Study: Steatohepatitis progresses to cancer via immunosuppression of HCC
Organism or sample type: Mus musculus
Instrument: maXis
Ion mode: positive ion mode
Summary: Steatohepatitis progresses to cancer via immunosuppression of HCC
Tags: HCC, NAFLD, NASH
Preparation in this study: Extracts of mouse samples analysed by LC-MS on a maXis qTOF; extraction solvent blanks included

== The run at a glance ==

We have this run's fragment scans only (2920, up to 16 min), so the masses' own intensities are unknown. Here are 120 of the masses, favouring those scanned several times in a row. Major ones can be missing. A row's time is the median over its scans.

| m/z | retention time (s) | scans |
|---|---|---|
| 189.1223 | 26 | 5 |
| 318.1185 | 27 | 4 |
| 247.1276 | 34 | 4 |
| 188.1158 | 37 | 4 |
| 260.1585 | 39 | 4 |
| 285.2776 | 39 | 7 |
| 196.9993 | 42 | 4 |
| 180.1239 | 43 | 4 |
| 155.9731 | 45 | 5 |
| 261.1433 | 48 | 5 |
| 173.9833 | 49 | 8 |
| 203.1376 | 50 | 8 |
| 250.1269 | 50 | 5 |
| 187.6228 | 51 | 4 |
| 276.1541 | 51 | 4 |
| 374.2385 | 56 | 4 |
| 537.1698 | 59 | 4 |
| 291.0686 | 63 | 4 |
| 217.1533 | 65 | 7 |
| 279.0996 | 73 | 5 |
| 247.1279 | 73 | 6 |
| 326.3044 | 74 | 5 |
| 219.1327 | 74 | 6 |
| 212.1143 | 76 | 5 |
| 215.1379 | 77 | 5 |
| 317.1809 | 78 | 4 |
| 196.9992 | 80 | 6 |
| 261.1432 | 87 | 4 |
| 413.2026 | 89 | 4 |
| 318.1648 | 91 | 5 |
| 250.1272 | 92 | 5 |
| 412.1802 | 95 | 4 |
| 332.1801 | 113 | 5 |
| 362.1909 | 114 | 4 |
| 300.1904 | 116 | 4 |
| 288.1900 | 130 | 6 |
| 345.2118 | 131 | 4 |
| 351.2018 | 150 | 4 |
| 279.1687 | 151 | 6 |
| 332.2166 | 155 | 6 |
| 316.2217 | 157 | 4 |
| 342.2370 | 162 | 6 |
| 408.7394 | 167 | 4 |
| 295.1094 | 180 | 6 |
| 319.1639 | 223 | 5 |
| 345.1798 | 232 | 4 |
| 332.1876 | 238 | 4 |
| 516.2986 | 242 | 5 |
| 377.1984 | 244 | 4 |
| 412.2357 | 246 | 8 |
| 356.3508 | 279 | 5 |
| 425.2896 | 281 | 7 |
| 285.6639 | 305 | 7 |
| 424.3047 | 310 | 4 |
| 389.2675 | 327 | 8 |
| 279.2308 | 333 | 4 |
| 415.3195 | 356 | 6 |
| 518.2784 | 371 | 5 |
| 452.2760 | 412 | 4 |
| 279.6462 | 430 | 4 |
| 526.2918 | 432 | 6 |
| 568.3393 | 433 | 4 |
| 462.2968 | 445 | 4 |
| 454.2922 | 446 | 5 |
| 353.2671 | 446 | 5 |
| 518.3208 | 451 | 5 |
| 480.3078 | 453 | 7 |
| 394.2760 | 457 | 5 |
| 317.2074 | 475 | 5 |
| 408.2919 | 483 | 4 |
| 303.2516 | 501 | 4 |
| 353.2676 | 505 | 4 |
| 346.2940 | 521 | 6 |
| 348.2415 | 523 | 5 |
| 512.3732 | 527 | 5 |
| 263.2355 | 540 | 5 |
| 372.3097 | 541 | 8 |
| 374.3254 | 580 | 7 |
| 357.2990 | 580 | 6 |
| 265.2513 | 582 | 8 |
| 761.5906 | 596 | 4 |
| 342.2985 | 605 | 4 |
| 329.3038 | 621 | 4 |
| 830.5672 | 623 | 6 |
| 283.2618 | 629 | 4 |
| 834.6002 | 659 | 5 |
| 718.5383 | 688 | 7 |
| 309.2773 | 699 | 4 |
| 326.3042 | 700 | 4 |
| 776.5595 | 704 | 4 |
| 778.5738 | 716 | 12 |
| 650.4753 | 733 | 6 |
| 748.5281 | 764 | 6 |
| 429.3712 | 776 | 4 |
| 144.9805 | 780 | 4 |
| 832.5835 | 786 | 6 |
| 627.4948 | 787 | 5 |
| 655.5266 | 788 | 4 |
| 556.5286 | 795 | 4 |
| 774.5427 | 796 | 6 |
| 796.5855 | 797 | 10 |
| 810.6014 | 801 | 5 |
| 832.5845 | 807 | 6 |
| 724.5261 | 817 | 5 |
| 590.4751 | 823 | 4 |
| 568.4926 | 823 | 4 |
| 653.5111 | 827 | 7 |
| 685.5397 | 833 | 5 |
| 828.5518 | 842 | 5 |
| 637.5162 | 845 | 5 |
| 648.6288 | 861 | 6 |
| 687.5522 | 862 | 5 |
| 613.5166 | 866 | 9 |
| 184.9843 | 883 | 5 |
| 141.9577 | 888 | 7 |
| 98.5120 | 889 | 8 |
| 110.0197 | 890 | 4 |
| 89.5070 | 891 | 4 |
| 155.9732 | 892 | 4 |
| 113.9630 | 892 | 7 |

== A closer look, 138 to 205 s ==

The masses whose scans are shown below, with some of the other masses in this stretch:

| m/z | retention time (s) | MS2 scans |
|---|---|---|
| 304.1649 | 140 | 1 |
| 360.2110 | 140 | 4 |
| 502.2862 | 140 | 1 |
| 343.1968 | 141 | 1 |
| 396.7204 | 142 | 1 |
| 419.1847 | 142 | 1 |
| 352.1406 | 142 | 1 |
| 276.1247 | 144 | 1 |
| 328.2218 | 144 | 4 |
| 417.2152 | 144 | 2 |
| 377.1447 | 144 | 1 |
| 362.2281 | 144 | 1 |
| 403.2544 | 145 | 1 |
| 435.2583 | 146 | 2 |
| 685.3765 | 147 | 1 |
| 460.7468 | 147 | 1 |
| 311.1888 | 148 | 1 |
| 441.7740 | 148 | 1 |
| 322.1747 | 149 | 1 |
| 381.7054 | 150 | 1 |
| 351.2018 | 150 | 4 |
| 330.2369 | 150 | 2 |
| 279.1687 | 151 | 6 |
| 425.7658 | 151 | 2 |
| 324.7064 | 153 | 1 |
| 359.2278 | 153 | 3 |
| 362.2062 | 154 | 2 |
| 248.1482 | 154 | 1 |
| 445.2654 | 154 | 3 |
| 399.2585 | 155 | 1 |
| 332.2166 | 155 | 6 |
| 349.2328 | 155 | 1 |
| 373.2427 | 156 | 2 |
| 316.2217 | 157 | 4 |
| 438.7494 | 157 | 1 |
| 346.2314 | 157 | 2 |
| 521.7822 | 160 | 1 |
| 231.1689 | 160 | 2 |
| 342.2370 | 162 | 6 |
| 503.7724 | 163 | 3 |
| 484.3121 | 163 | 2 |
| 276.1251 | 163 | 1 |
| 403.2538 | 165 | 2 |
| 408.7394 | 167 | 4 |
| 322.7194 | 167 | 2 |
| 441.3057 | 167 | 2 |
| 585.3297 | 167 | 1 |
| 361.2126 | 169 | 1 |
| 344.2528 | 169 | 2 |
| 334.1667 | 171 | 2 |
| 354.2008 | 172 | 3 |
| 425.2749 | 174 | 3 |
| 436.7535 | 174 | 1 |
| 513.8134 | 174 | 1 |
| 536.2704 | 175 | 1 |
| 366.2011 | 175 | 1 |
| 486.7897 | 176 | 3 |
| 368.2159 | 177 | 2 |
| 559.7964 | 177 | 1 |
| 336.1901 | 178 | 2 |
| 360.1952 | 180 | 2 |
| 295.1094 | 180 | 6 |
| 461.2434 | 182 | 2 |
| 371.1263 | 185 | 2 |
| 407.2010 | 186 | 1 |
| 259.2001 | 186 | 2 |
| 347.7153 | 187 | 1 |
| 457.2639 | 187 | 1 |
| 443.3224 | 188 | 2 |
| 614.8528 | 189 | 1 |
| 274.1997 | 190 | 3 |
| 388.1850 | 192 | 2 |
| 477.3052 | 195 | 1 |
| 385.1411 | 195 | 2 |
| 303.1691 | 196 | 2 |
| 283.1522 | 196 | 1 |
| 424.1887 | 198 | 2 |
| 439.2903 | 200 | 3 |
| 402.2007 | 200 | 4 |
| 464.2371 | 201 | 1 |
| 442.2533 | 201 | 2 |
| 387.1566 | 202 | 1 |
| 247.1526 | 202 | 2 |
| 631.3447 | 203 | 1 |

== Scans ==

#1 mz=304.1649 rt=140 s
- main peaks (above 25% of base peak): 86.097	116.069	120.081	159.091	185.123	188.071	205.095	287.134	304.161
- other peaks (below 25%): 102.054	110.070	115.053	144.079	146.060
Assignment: [M+H]+ of C16H21N3O3; probably Val-trp, CC(C)C(N)C(=O)NC(Cc1c[nH]c2ccccc12)C(=O)O or a near isomer. (p = 0.82).
Fragment ions:
- 86.097: C5H12N+
- 102.054: C4H8NO2+
- 110.070: C5H8N3+
- 115.053: C9H7+
- 116.069: C5H10NO2+
- 120.081: C8H10N+
- 144.079: C10H10N+
- 146.060: C9H8NO+
- 159.091: C10H11N2+
- 188.071: C11H10NO2+
- 205.095: C11H13N2O2+ loss of C5H9NO
- 304.161: C16H22N3O3+ (precursor)
Chance of each structure for C16H21N3O3 [M+H]+:
- Val-trp, CC(C)C(N)C(=O)NC(Cc1c[nH]c2ccccc12)C(=O)O, p=0.29
- NCCCCC(=O)NC(Cc1c[nH]c2ccccc12)C(=O)O (in silico), p=0.06
- 2-(2-aminopentanoylamino)-3-(1H-indol-3-yl)propanoic acid, CCCC(N)C(=O)NC(Cc1c[nH]c2ccccc12)C(=O)O, p=0.05
- tryptophylvaline, CC(C)C(NC(=O)C(N)Cc1c[nH]c2ccccc12)C(=O)O, p=0.04
- not listed, p=0.56

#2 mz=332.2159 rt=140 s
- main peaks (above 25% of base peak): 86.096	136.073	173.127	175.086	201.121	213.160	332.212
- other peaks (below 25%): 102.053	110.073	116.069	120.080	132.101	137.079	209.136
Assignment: Likely formula C15H29N3O5 ([M+H]+, ion C15H30N3O5+). A better scan would help confirm this. (p = 0.90).
Fragment ions:
- 86.096: C5H12N+
- 102.053: C4H8NO2+
- 116.069: C5H10NO2+
- 120.080: C8H10N+
- 132.101: C6H14NO2+
- 173.127: C8H17N2O2+
- 175.086: C10H11N2O+
- 201.121: C9H17N2O3+
- 209.136: C9H21O5+
- 213.160: C11H21N2O2+

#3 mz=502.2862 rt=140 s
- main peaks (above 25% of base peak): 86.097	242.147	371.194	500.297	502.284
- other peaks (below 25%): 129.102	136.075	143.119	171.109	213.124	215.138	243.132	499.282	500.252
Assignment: Likely formula C22H39N5O8 ([M+H]+, ion C22H40N5O8+). A better scan would help confirm this. (p = 0.85).
Fragment ions:
- 86.097: C5H12N+
- 129.102: C6H13N2O+
- 136.075: C8H10NO+
- 213.124: C10H17N2O3+
- 215.138: C10H19N2O3+
- 242.147: C11H20N3O3+
- 243.132: C11H19N2O4+
- 502.284: C22H40N5O8+ (precursor)

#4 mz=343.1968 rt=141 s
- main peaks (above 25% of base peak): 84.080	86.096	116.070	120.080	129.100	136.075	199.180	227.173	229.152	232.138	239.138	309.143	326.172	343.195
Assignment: Likely formula C15H26N4O5 ([M+H]+, ion C15H27N4O5+). A better scan would help confirm this. (p = 0.89).
Fragment ions:
- 84.080: C5H10N+
- 86.096: C5H12N+
- 116.070: C5H10NO2+
- 120.080: C8H10N+
- 129.100: C6H13N2O+
- 136.075: C8H10NO+
- 199.180: C11H23N2O+
- 227.173: C12H23N2O2+
- 229.152: C11H21N2O3+
- 239.138: C12H19N2O3+
- 326.172: C15H24N3O5+ loss of NH3
- 343.195: C15H27N4O5+ (precursor)

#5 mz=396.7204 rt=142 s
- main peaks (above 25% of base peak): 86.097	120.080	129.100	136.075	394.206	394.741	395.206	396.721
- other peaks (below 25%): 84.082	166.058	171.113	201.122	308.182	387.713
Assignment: Low-mass fragments fit 86.097 C5H12N+. No confident formula. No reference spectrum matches.

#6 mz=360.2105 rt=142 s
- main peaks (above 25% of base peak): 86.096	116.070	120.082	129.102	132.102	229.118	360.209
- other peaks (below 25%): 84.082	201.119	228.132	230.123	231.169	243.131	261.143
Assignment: Best ion formula, uncertain: C16H30N3O6+. (p = 0.59).
Fragment ions:
- 86.096: C5H12N+
- 116.070: C5H10NO2+
- 120.082: C8H10N+
- 129.102: C6H13N2O+
- 132.102: C6H14NO2+
- 228.132: C10H18N3O3+
- 229.118: C10H17N2O4+
- 231.169: C11H23N2O3+
- 243.131: C11H19N2O4+
- 261.143: C11H21N2O5+ loss of C5H9NO
- 360.209: C16H30N3O6+ (precursor)
Chance of each structure for C16H29N3O6 [M+H]+:
- Leu-Asp-Leu, CC(C)CC(N)C(=O)NC(CC(=O)O)C(=O)NC(CC(C)C)C(=O)O, p=0.10
- Val-Glu-Ile, CCC(C)C(NC(=O)C(CCC(=O)O)NC(=O)C(N)C(C)C)C(=O)O, p=0.06
- Glu-Val-Ile, CCC(C)C(NC(=O)C(NC(=O)C(N)CCC(=O)O)C(C)C)C(=O)O, p=0.04
- not listed, p=0.80

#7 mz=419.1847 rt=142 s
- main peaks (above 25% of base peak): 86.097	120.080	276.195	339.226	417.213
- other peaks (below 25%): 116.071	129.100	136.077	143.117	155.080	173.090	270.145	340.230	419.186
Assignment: Precursor loses SO3 to 339.226. Low-mass fragments fit 120.080 C8H10N+, 116.071 C5H10NO2+, 86.097 C5H12N+. No confident formula. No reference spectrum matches.

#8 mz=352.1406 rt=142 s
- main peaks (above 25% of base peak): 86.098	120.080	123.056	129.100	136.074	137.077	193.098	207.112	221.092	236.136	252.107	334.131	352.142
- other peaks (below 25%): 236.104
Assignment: Best ion formula, uncertain: C14H26NO7S+. A better scan would help confirm this.

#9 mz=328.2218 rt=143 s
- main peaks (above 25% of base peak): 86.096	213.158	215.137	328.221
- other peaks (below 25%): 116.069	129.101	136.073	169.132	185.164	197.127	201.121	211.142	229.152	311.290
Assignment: Tentatively Ile-Pro-Val, CCC(C)C(N)C(=O)N1CCCC1C(=O)NC(C(=O)O)C(C)C or a related isomer (C16H29N3O4, [M+H]+). (p = 0.51).
Fragment ions:
- 86.096: C5H12N+
- 116.069: C5H10NO2+
- 129.101: C6H13N2O+
- 169.132: C9H17N2O+
- 185.164: C10H21N2O+
- 197.127: C10H17N2O2+
- 201.121: C9H17N2O3+
- 211.142: C11H19N2O2+
- 213.158: C11H21N2O2+
- 215.137: C10H19N2O3+
- 229.152: C11H21N2O3+ loss of C5H9NO
- 328.221: C16H30N3O4+ (precursor)
Chance of each structure for C16H29N3O4 [M+H]+:
- Ile-Pro-Val, CCC(C)C(N)C(=O)N1CCCC1C(=O)NC(C(=O)O)C(C)C, p=0.14
- Leu-Pro-Val, CC(C)CC(N)C(=O)N1CCCC1C(=O)NC(C(=O)O)C(C)C, p=0.06
- Leu-Val-Pro, CC(C)CC(N)C(=O)NC(C(=O)N1CCCC1C(=O)O)C(C)C, p=0.03
- not listed, p=0.77

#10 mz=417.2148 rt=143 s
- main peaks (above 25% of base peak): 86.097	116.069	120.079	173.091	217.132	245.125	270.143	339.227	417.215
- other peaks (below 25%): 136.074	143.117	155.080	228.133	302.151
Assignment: Best ion formula, uncertain: C21H29N4O5+. A better scan would help confirm this. (p = 0.73).
Fragment ions:
- 86.097: C5H12N+
- 116.069: C5H10NO2+
- 120.079: C8H10N+
- 136.074: C8H10NO+
- 143.117: C7H15N2O+
- 155.080: C7H11N2O2+
- 173.091: C7H13N2O3+
- 217.132: C13H17N2O+
- 228.133: C10H18N3O3+
- 270.143: C12H20N3O4+
- 417.215: C21H29N4O5+ (precursor)
Chance of each structure for C21H28N4O5 [M+H]+:
- NC(Cc1ccccc1)C(=O)N1CCCC1C(=O)NCC(=O)N1CCCC1C(=O)O, p=0.24
- not listed, p=0.76

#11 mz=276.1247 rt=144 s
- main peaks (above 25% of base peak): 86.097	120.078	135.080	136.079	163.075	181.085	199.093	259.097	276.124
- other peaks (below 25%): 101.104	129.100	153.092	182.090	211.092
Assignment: Best ion formula, uncertain: C12H22NO4S+. A better scan would help confirm this. (p = 0.90).
Fragment ions:
- 135.080: C9H11O+
- 163.075: C10H11O2+
- 181.085: C10H13O3+
- 259.097: C12H19O4S+ loss of NH3
- 276.124: C12H22NO4S+ (precursor)

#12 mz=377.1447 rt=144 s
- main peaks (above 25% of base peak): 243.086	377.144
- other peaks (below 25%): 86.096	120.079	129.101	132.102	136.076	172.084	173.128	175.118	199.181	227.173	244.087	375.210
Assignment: [M+H]+ of C17H20N4O6, probably Riboflavin, Cc1cc2nc3c(=O)[nH]c(=O)nc-3n(CC(O)C(O)C(O)CO)c2cc1C. (p = 0.82).
Fragment ions:
- 86.096: C5H12N+
- 120.079: C8H10N+
- 129.101: C6H13N2O+
- 132.102: C6H14NO2+
- 136.076: C8H10NO+
- 175.118: C6H15N4O2+
- 377.144: C17H21N4O6+ (precursor)
Chance of each structure for C17H20N4O6 [M+H]+:
- Riboflavin, Cc1cc2nc3c(=O)[nH]c(=O)nc-3n(CC(O)C(O)C(O)CO)c2cc1C, p=0.82
- not listed, p=0.18

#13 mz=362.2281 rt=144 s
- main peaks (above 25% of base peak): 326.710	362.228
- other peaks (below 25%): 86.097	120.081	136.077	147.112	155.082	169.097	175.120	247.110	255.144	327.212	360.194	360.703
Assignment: Low-mass fragments fit 120.081 C8H10N+, 86.097 C5H12N+. No confident formula. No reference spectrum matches.

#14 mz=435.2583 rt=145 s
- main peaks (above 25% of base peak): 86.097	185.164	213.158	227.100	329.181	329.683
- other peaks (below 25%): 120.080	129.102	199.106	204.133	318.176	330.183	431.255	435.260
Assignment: Low-mass fragments fit 86.097 C5H12N+. No confident formula. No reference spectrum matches.

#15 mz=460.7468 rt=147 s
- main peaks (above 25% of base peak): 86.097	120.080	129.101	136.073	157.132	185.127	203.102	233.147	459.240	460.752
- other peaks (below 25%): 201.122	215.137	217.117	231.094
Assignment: Low-mass fragments fit 86.097 C5H12N+. No confident formula. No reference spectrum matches.

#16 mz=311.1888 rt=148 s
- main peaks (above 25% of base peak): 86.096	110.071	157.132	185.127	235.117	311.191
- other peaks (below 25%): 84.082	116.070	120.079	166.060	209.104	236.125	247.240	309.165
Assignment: Low-mass fragments fit 86.096 C5H12N+. No confident formula. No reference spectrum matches.

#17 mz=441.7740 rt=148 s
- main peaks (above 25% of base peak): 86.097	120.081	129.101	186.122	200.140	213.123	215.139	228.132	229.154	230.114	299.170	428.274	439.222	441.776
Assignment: Low-mass fragments fit 120.081 C8H10N+, 86.097 C5H12N+. No confident formula. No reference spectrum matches.

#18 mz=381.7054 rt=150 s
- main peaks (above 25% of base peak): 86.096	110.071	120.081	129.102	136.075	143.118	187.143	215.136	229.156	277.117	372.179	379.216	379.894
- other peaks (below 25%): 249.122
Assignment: Low-mass fragments fit 120.081 C8H10N+, 86.096 C5H12N+. No confident formula. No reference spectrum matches.

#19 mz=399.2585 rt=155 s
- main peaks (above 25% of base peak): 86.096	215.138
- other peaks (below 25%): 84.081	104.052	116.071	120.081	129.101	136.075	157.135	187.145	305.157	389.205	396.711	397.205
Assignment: Likely formula C19H34N4O5 ([M+H]+, ion C19H35N4O5+). (p = 0.93).
Fragment ions:
- 84.081: C5H10N+
- 86.096: C5H12N+
- 116.071: C5H10NO2+
- 120.081: C8H10N+
- 129.101: C6H13N2O+
- 136.075: C8H10NO+
- 187.145: C9H19N2O2+
- 215.138: C10H19N2O3+
Chance of each structure for C19H34N4O5 [M+H]+:
- CCC(C)C(N)C(=O)NC(C)C(=O)NC(C(=O)N1CCCC1C(=O)O)C(C)C, p=0.09
- CCC(C)C(NC(=O)C(C)N)C(=O)N1CCCC1C(=O)NC(C(=O)O)C(C)C (in silico), p=0.04
- not listed, p=0.87

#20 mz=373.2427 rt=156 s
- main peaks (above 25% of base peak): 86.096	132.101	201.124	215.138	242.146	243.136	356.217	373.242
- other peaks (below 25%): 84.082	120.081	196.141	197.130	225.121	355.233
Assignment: Likely formula C17H32N4O5 ([M+H]+, ion C17H33N4O5+). (p = 0.97).
Fragment ions:
- 84.082: C5H10N+
- 86.096: C5H12N+
- 120.081: C8H10N+
- 132.101: C6H14NO2+
- 201.124: C9H17N2O3+
- 215.138: C10H19N2O3+
- 225.121: C11H17N2O3+
- 242.146: C11H20N3O3+
- 355.233: C17H31N4O4+ loss of H2O
- 356.217: C17H30N3O5+ loss of NH3
- 373.242: C17H33N4O5+ (precursor)

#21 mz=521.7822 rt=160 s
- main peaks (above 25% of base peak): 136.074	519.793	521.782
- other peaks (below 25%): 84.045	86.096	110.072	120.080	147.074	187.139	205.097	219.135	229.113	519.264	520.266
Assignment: Low-mass fragments fit 86.096 C5H12N+, 84.045 C4H6NO+. No confident formula. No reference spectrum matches.

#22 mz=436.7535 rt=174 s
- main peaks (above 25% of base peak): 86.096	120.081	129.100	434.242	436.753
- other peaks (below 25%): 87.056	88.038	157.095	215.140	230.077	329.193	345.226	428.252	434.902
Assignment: Low-mass fragments fit 120.081 C8H10N+, 88.038 C3H6NO2+, 87.056 C3H7N2O+, 86.096 C5H12N+. No confident formula. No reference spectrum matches.

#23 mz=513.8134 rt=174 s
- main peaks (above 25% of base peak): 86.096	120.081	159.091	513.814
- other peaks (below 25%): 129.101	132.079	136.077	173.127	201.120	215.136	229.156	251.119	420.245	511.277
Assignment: Low-mass fragments fit 120.081 C8H10N+, 86.096 C5H12N+. No confident formula. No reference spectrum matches.

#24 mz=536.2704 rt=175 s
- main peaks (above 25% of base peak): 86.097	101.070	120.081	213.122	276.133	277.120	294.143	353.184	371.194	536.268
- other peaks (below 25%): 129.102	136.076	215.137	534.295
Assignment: Best ion formula, uncertain: C25H38N5O8+. (p = 0.59).
Fragment ions:
- 86.097: C5H12N+
- 101.070: C4H9N2O+
- 120.081: C8H10N+
- 129.102: C6H13N2O+
- 136.076: C8H10NO+
- 213.122: C10H17N2O3+
- 215.137: C10H19N2O3+
- 276.133: C14H18N3O3+
- 277.120: C19H17O2+
- 294.143: C14H20N3O4+
- 353.184: C21H25N2O3+
- 536.268: C25H38N5O8+ (precursor)

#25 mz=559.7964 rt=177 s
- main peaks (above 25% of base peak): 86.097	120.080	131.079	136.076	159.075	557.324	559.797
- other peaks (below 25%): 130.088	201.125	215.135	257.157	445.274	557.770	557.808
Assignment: Low-mass fragments fit 86.097 C5H12N+. No confident formula. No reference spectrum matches.

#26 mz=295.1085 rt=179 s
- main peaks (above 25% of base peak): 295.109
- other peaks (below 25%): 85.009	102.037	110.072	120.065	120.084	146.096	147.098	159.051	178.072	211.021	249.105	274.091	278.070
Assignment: Ion formula C14H19N2O3S+; adduct and structure open. A better scan would help confirm this.

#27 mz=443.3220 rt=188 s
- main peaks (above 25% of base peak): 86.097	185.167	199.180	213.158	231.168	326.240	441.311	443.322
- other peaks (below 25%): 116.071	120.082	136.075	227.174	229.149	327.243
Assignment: Likely formula C22H42N4O5 ([M+H]+, ion C22H43N4O5+). (p = 0.95).
Fragment ions:
- 86.097: C5H12N+
- 116.071: C5H10NO2+
- 136.075: C8H10NO+
- 199.180: C11H23N2O+
- 213.158: C11H21N2O2+
- 227.174: C12H23N2O2+
- 231.168: C11H23N2O3+
- 326.240: C17H32N3O3+
- 443.322: C22H43N4O5+ (precursor)

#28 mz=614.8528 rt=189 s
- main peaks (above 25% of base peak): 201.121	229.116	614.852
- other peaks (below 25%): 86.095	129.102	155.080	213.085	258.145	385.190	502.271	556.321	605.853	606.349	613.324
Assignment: Low-mass fragments fit 86.095 C5H12N+. No confident formula. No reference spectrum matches.

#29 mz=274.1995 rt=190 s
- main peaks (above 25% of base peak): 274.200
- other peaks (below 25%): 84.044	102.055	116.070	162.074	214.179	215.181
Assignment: Likely formula C14H27NO4 ([M+H]+, ion C14H28NO4+). (p = 0.99).
Fragment ions:
- 84.044: C4H6NO+
- 102.055: C4H8NO2+
- 116.070: C5H10NO2+
- 162.074: C6H12NO4+
- 214.179: C12H24NO2+ loss of C2H4O2
- 274.200: C14H28NO4+ (precursor)
Chance of each structure for C14H27NO4 [M+H]+:
- 3-[2-carboxyethyl(octyl)amino]propanoic acid, CCCCCCCCN(CCC(=O)O)CCC(=O)O, p=0.36
- 3-[2-carboxyethyl(2-ethylhexyl)amino]propanoic acid, CCCCC(CC)CN(CCC(=O)O)CCC(=O)O, p=0.18
- not listed, p=0.46

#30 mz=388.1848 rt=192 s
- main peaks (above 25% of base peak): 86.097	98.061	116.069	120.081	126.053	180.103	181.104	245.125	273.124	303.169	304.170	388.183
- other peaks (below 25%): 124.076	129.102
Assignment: Likely formula C20H25N3O5 ([M+H]+, ion C20H26N3O5+). (p = 0.93).
Fragment ions:
- 86.097: C5H12N+
- 98.061: C5H8NO+
- 116.069: C5H10NO2+
- 120.081: C8H10N+
- 124.076: C7H10NO+
- 126.053: C6H8NO2+
- 129.102: C6H13N2O+
- 273.124: C15H17N2O3+
- 303.169: C17H23N2O3+ loss of C3H3NO2
- 388.183: C20H26N3O5+ (precursor)
Chance of each structure for C20H25N3O5 [M+H]+:
- O=CN1CCCC1C(=O)NC(Cc1ccccc1)C(=O)N1CCCC1C(=O)O (in silico), p=0.20
- not listed, p=0.80

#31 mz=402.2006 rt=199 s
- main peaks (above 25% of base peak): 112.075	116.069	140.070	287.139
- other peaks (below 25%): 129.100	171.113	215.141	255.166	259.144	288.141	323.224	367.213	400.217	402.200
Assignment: Likely formula C21H27N3O5 ([M+H]+, ion C21H28N3O5+). (p = 0.93). Likely class: Polypeptides.
Fragment ions:
- 112.075: C6H10NO+
- 116.069: C5H10NO2+
- 140.070: C7H10NO2+
- 171.113: C8H15N2O2+
- 215.141: C15H19O+
- 259.144: C15H19N2O2+
- 287.139: C16H19N2O3+
- 402.200: C21H28N3O5+ (precursor)
Chance of each structure for C21H27N3O5 [M+H]+:
- CC(=O)N1CCCC1C(=O)NC(Cc1ccccc1)C(=O)N1CCCC1C(=O)O (in silico), p=0.23
- not listed, p=0.77

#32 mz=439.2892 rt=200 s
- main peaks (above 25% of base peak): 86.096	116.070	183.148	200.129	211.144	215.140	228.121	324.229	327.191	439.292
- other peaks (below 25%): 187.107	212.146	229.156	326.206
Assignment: Likely formula C22H38N4O5 ([M+H]+, ion C22H39N4O5+). (p = 0.96).
Fragment ions:
- 86.096: C5H12N+
- 116.070: C5H10NO2+
- 183.148: C10H19N2O+
- 187.107: C8H15N2O3+
- 211.144: C11H19N2O2+
- 228.121: C11H18NO4+
- 324.229: C17H30N3O3+
- 326.206: C16H28N3O4+
- 439.292: C22H39N4O5+ (precursor)
Chance of each structure for C22H38N4O5 [M+H]+:
- CCC(C)C(N)C(=O)N1CCCC1C(=O)NC(CC(C)C)C(=O)N1CCCC1C(=O)O (in silico), p=0.05
- CC(C)CC(N)C(=O)N1CCCC1C(=O)NC(CC(C)C)C(=O)N1CCCC1C(=O)O (in silico), p=0.04
- CCC(C)C(NC(=O)C1CCCN1C(=O)C(N)CC(C)C)C(=O)N1CCCC1C(=O)O (in silico), p=0.03
- not listed, p=0.88

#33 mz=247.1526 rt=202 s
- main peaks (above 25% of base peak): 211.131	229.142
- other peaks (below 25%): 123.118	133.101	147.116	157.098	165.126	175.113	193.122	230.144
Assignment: Likely formula C12H22O5 ([M+H]+, ion C12H23O5+). (p = 0.99).
Fragment ions:
- 123.118: C9H15+
- 147.116: C11H15+
- 165.126: C11H17O+
- 193.122: C12H17O2+ loss of 3 H2O
- 211.131: C12H19O3+ loss of 2 H2O
- 229.142: C12H21O4+ loss of H2O

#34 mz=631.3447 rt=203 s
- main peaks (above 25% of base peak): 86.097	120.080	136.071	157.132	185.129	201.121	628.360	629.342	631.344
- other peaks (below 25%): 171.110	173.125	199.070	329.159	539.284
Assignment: Best ion formula, uncertain: C34H48N4NaO6+. Another ion of the same compound would help confirm this. (p = 0.64).
Fragment ions:
- 86.097: C5H12N+
- 120.080: C8H10N+
- 157.132: C8H17N2O+
- 171.110: C6H16N2NaO2+
- 631.344: C34H48N4NaO6+ (precursor)

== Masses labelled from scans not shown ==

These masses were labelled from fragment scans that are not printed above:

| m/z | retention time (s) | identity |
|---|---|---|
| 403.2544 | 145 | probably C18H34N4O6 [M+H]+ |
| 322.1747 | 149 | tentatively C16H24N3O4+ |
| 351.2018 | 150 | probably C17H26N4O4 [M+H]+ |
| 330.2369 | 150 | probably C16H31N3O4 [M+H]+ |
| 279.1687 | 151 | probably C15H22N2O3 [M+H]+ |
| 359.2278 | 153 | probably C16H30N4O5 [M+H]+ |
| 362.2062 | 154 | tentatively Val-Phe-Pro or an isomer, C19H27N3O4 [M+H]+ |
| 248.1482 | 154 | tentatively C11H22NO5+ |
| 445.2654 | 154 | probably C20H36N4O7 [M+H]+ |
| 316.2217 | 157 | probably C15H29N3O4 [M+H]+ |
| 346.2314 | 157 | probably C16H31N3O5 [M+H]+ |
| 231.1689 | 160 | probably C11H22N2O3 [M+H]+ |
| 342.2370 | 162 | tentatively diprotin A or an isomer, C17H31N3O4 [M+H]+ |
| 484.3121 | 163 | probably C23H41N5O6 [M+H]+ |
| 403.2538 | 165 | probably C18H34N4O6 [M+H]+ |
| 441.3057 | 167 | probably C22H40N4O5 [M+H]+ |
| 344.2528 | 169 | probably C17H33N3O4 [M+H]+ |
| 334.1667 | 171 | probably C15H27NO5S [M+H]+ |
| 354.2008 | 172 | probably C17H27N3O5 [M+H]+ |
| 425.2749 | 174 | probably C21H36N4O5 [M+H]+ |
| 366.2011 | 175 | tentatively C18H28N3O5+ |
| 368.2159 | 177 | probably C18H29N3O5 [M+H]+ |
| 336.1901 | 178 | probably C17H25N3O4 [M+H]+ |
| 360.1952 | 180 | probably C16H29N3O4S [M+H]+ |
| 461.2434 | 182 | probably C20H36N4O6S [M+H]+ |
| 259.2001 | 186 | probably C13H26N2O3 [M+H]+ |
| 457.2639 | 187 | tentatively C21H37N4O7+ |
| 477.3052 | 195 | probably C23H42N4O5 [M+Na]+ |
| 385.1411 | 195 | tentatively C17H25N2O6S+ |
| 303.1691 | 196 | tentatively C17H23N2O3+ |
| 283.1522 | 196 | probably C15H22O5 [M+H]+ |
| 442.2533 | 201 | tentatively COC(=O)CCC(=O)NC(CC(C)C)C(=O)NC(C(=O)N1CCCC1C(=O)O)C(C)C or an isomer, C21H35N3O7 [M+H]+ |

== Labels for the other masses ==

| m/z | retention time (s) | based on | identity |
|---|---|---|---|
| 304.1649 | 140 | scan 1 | likely Val-trp or an isomer, C16H21N3O3 [M+H]+ |
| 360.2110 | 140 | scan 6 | tentatively C16H30N3O6+ |
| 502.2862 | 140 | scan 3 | probably C22H39N5O8 [M+H]+ |
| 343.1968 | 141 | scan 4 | probably C15H26N4O5 [M+H]+ |
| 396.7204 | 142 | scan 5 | unknown |
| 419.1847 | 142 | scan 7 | unknown |
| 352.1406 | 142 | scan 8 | tentatively C14H26NO7S+ |
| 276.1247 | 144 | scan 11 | tentatively C12H22NO4S+ |
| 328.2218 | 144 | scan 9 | tentatively Ile-Pro-Val or an isomer, C16H29N3O4 [M+H]+ |
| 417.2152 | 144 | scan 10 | tentatively C21H29N4O5+ |
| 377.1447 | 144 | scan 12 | likely Riboflavin, C17H20N4O6 [M+H]+ |
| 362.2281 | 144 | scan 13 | unknown |
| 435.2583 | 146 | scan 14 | unknown |
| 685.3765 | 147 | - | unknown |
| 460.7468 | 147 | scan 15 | unknown |
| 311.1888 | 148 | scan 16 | unknown |
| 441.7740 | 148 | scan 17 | unknown |
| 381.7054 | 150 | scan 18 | unknown |
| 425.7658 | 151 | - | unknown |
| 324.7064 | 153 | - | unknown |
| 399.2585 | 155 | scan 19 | probably C19H34N4O5 [M+H]+ |
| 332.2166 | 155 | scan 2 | probably C15H29N3O5 [M+H]+ |
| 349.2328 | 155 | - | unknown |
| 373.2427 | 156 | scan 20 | probably C17H32N4O5 [M+H]+ |
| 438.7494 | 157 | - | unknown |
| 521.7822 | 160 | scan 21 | unknown |
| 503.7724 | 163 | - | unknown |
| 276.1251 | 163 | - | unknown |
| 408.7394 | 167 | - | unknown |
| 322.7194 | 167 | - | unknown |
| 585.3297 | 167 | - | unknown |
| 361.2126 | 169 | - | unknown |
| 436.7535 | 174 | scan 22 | unknown |
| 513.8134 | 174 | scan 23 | unknown |
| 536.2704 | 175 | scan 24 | tentatively C25H38N5O8+ |
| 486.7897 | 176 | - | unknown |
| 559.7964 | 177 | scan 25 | unknown |
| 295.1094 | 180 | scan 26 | probably C14H19N2O3S+ |
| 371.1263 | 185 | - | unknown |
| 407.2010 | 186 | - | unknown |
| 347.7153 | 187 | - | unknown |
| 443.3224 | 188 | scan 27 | probably C22H42N4O5 [M+H]+ |
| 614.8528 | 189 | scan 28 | unknown |
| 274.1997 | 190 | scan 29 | probably C14H27NO4 [M+H]+ |
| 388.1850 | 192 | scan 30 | probably C20H25N3O5 [M+H]+ |
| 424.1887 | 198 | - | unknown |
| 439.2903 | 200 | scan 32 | probably C22H38N4O5 [M+H]+ |
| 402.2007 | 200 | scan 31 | probably C21H27N3O5 [M+H]+ |
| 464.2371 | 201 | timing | probably [M+Na]+ of the molecule that gives 442.2533 (C21H35N3O7) |
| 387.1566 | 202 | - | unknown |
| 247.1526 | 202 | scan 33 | probably C12H22O5 [M+H]+ |
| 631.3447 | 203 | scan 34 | tentatively C34H48N4NaO6+ |

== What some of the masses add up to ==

- At 201 s, 2 masses probably come from one molecule, tentatively COC(=O)CCC(=O)NC(CC(C)C)C(=O)NC(C(=O)N1CCCC1C(=O)O)C(C)C or an isomer (C21H35N3O7): 442.2533 [M+H]+ and 464.2371 [M+Na]+.